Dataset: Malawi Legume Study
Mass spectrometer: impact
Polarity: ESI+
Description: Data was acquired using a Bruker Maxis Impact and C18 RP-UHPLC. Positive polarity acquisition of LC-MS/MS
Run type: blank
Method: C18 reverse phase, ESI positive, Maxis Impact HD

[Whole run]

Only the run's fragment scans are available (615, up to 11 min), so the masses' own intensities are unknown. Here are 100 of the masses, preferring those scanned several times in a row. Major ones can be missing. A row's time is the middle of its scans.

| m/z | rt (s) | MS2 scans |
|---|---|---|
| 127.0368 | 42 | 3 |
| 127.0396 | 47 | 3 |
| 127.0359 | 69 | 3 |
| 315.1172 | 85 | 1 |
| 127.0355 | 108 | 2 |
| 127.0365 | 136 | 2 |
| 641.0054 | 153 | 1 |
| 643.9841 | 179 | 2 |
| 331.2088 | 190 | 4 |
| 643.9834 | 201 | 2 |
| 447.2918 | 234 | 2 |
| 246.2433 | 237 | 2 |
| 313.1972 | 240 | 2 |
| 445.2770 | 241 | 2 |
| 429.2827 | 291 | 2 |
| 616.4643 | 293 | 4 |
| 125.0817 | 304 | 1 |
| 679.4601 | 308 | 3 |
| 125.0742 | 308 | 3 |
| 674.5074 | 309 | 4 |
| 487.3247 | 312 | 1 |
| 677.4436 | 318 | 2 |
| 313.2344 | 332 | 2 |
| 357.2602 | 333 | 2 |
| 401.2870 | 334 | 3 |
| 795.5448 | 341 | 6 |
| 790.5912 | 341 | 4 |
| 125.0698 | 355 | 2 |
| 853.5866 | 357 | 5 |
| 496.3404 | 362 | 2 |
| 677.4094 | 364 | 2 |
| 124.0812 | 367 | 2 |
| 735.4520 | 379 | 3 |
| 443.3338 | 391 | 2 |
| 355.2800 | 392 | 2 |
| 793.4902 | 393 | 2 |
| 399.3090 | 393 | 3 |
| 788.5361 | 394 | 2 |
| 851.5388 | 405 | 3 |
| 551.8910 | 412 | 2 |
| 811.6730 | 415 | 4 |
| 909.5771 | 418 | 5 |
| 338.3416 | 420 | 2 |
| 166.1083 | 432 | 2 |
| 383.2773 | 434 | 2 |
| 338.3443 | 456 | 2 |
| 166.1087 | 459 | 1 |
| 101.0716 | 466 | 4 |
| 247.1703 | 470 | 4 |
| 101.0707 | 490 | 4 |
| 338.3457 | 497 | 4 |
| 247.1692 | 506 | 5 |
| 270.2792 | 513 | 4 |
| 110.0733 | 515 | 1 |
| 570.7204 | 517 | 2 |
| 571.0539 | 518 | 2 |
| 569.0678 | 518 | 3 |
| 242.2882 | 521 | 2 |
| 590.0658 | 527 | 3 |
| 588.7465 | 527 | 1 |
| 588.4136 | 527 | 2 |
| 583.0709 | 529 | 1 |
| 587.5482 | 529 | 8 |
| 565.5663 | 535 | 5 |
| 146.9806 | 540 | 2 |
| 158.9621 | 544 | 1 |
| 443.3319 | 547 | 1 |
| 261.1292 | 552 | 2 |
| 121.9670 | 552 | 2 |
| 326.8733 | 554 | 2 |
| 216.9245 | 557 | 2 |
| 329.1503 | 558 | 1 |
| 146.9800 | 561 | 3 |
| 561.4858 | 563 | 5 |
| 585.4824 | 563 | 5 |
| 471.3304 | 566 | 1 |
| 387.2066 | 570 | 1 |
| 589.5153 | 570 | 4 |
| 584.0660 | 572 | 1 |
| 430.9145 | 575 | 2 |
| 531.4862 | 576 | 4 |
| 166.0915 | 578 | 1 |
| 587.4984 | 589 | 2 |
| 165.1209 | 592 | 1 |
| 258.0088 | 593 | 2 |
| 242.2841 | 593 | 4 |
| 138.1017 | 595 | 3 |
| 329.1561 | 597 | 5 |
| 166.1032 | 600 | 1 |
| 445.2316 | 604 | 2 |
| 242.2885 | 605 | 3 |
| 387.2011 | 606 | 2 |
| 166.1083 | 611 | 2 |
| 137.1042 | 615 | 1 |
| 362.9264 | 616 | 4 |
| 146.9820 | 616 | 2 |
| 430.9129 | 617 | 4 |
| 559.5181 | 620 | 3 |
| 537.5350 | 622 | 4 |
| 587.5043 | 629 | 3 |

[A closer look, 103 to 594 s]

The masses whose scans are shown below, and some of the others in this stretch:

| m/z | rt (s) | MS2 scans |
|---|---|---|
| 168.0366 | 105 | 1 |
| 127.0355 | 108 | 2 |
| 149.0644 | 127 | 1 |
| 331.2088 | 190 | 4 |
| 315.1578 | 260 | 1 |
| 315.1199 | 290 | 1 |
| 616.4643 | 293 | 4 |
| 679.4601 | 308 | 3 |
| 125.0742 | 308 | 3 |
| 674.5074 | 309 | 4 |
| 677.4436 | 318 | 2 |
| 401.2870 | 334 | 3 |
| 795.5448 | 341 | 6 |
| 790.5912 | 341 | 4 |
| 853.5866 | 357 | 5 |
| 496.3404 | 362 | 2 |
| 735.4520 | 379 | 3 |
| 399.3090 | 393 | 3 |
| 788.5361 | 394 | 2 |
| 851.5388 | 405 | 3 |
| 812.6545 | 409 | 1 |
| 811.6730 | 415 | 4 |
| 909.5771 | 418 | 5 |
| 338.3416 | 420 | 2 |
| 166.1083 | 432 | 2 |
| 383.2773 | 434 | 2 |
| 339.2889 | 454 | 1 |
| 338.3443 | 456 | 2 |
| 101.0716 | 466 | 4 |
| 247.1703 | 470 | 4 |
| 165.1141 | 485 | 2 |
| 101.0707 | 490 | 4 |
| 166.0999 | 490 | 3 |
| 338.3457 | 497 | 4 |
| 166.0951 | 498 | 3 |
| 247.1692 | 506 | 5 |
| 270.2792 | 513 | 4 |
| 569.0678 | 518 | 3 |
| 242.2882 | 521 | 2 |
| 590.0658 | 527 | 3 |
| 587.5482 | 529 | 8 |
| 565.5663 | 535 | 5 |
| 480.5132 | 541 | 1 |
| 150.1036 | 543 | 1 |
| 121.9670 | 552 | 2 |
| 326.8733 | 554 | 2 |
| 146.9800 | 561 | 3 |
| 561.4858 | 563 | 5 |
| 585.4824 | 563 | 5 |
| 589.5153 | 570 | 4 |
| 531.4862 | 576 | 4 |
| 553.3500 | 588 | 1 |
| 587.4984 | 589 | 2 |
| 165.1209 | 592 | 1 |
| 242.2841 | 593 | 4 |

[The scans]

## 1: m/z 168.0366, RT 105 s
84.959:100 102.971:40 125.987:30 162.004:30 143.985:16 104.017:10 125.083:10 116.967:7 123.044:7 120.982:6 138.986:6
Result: Reads as inorganic or metal-containing ion. Confidence 0.80.

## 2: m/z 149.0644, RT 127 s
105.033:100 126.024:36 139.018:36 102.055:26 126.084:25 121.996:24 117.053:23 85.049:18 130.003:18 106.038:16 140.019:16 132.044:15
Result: Losses from the precursor: CH2O2 + H2O to 85.049.

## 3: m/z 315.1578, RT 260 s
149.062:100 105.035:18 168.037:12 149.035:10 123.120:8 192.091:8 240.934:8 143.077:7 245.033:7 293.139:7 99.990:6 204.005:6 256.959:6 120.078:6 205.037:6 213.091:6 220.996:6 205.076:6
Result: Tentative composition C19H23O4+. A better scan would help confirm this. Some main peaks are unassigned, so the spectrum may be mixed.

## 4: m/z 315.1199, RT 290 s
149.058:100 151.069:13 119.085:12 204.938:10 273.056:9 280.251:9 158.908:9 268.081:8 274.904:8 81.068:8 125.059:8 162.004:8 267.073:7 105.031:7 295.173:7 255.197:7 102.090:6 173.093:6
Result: Fragments with one fitting formula: 119.085 C9H11+.

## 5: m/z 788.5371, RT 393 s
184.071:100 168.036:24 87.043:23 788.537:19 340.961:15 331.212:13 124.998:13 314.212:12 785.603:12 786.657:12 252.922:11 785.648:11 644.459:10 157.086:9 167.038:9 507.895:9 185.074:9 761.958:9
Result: Ion formula C42H79NO10P+; adduct and structure open. A better scan would help confirm this.

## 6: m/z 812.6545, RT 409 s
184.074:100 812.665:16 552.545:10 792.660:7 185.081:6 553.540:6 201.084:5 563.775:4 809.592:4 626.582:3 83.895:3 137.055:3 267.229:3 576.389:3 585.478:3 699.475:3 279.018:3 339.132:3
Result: Tentative composition C47H91NO7P+. Confidence 0.58.
Peaks:
- 185.081 C9H13O4+

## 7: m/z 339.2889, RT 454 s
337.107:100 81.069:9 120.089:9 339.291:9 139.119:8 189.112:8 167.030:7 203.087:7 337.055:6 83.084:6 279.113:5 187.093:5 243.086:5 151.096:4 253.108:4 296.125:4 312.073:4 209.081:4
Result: Tentative composition C21H39O3+. A better scan would help confirm this. Some main peaks are unassigned, so the spectrum may be mixed.

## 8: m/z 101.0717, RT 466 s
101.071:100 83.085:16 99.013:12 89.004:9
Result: Ion formula C4H9N2O+; adduct and structure open. A better scan would help confirm this.

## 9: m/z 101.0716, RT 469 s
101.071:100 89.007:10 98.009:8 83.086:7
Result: Tentative composition C4H9N2O+. A better scan would help confirm this.

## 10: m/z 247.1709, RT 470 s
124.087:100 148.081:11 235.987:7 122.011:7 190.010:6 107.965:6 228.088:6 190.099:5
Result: Tentative composition C16H23O2+. A better scan would help confirm this. Confidence 0.82.

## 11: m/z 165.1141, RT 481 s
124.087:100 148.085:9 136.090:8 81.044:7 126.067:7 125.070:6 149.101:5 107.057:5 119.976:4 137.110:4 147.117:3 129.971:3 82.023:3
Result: Formula candidates: C8H13N4+ 0.61. If C8H13N4+: assigned ions: 124.087 C6H10N3+, 81.044 C4H5N2+.

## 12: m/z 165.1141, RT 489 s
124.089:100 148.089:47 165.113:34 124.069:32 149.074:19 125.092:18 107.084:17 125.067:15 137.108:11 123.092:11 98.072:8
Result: Fragments with one fitting formula: 137.108 C8H13N2+, 123.092 C7H11N2+.

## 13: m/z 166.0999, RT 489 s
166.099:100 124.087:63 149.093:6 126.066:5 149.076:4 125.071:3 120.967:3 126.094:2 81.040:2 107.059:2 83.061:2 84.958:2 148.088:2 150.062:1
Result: Likely formula C8H11N3O ([M+H]+, ion C8H12N3O+). Confidence 0.78.
Peaks:
- 166.099 C8H12N3O+ precursor
- 126.066 C5H8N3O+
- 125.071 C6H9N2O+
- 124.087 C6H10N3+

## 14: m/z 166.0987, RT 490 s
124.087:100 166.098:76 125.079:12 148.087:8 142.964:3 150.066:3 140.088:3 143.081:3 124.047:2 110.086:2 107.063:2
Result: Likely formula C8H11N3O ([M+H]+, ion C8H12N3O+). Confidence 0.86.
Peaks:
- 166.098 C8H12N3O+ precursor
- 148.087 C8H10N3+
- 124.087 C6H10N3+
Candidates for C8H11N3O [M+H]+, with the chance of each:
- CC(=O)Nc1ccc(C)c(N)n1 (in silico) (0.05)
- CC(=O)Nc1nc(N)ccc1C (in silico) (0.05)
- something else (0.90)

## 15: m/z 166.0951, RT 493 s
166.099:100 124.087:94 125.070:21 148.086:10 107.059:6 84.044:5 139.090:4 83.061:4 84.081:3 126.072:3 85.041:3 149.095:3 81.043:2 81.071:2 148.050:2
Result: Formula candidates: C6H13N3NaO+ 0.14.

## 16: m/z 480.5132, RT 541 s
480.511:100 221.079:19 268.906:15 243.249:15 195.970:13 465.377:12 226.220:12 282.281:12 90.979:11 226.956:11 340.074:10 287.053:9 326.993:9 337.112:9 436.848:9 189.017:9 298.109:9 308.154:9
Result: Tentative composition C32H66NO+. A better scan would help confirm this. Some main peaks are unassigned, so the spectrum may be mixed.

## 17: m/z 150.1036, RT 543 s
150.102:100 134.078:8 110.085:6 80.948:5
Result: Tentative composition C8H12N3+. A better scan would help confirm this.

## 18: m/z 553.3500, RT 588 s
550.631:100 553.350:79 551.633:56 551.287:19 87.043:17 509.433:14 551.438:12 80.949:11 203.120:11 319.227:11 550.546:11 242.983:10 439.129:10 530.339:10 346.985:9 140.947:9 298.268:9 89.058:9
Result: Fragments with one fitting formula: 87.043 C4H7O2+.

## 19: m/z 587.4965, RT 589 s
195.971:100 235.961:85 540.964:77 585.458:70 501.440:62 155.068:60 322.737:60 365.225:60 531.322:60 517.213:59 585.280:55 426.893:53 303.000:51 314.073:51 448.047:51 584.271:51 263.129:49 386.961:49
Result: Tentative composition C36H68NaO4+. Another ion of the same compound would help confirm this.

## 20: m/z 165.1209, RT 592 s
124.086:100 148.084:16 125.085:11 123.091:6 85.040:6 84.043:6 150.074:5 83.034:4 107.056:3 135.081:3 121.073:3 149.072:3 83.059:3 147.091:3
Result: Likely formula C9H13N3 ([M+H]+, ion C9H14N3+). The selected precursor is its M+1 isotope peak. Confidence 0.70.

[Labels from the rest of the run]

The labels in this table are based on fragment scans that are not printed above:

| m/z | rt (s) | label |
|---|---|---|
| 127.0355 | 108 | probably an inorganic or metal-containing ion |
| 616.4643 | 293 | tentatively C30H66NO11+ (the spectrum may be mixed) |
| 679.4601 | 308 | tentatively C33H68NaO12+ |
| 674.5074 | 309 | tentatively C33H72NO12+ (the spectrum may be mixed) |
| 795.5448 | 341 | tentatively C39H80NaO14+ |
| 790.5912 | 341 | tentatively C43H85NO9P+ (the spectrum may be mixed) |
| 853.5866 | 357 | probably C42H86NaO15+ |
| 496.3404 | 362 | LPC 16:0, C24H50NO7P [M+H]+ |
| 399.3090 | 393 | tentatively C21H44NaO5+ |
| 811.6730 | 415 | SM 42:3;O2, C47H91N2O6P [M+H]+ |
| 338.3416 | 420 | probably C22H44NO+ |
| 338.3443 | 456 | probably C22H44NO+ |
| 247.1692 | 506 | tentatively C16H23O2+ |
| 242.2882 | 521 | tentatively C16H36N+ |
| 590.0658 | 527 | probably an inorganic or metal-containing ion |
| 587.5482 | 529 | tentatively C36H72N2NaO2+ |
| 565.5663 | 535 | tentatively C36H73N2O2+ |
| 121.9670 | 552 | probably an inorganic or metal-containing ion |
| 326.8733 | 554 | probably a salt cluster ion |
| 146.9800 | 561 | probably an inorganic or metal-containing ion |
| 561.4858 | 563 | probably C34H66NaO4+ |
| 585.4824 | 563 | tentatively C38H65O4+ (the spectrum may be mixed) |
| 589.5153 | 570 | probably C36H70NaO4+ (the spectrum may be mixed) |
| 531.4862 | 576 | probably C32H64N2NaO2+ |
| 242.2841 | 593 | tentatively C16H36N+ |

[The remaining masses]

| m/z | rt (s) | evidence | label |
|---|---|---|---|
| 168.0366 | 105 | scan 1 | probably an inorganic or metal-containing ion |
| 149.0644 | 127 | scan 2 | unknown |
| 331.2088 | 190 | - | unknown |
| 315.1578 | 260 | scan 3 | tentatively C19H23O4+ (the spectrum may be mixed) |
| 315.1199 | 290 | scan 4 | unknown |
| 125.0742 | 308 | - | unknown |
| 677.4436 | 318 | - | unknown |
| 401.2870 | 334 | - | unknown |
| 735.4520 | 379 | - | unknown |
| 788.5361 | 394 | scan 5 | probably C42H79NO10P+ |
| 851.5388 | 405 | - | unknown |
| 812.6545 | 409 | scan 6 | tentatively C47H91NO7P+ |
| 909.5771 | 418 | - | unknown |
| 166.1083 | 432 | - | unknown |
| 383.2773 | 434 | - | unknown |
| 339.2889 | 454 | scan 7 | tentatively C21H39O3+ (the spectrum may be mixed) |
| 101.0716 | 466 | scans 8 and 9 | probably C4H9N2O+ |
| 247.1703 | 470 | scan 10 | tentatively C16H23O2+ |
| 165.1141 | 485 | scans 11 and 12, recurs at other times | unknown (perhaps background, or a peak's tail) |
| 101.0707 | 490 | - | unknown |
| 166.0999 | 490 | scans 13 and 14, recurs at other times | probably C8H11N3O [M+H]+ (perhaps background, or a peak's tail) |
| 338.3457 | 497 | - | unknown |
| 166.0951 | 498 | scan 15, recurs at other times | unknown (perhaps background, or a peak's tail) |
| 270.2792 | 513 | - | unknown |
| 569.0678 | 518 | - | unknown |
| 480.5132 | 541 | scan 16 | tentatively C32H66NO+ (the spectrum may be mixed) |
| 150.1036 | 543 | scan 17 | tentatively C8H12N3+ |
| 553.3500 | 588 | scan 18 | unknown |
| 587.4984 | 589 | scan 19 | tentatively C36H68NaO4+ |
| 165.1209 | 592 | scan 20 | perhaps an isotope peak of C9H14N3+ |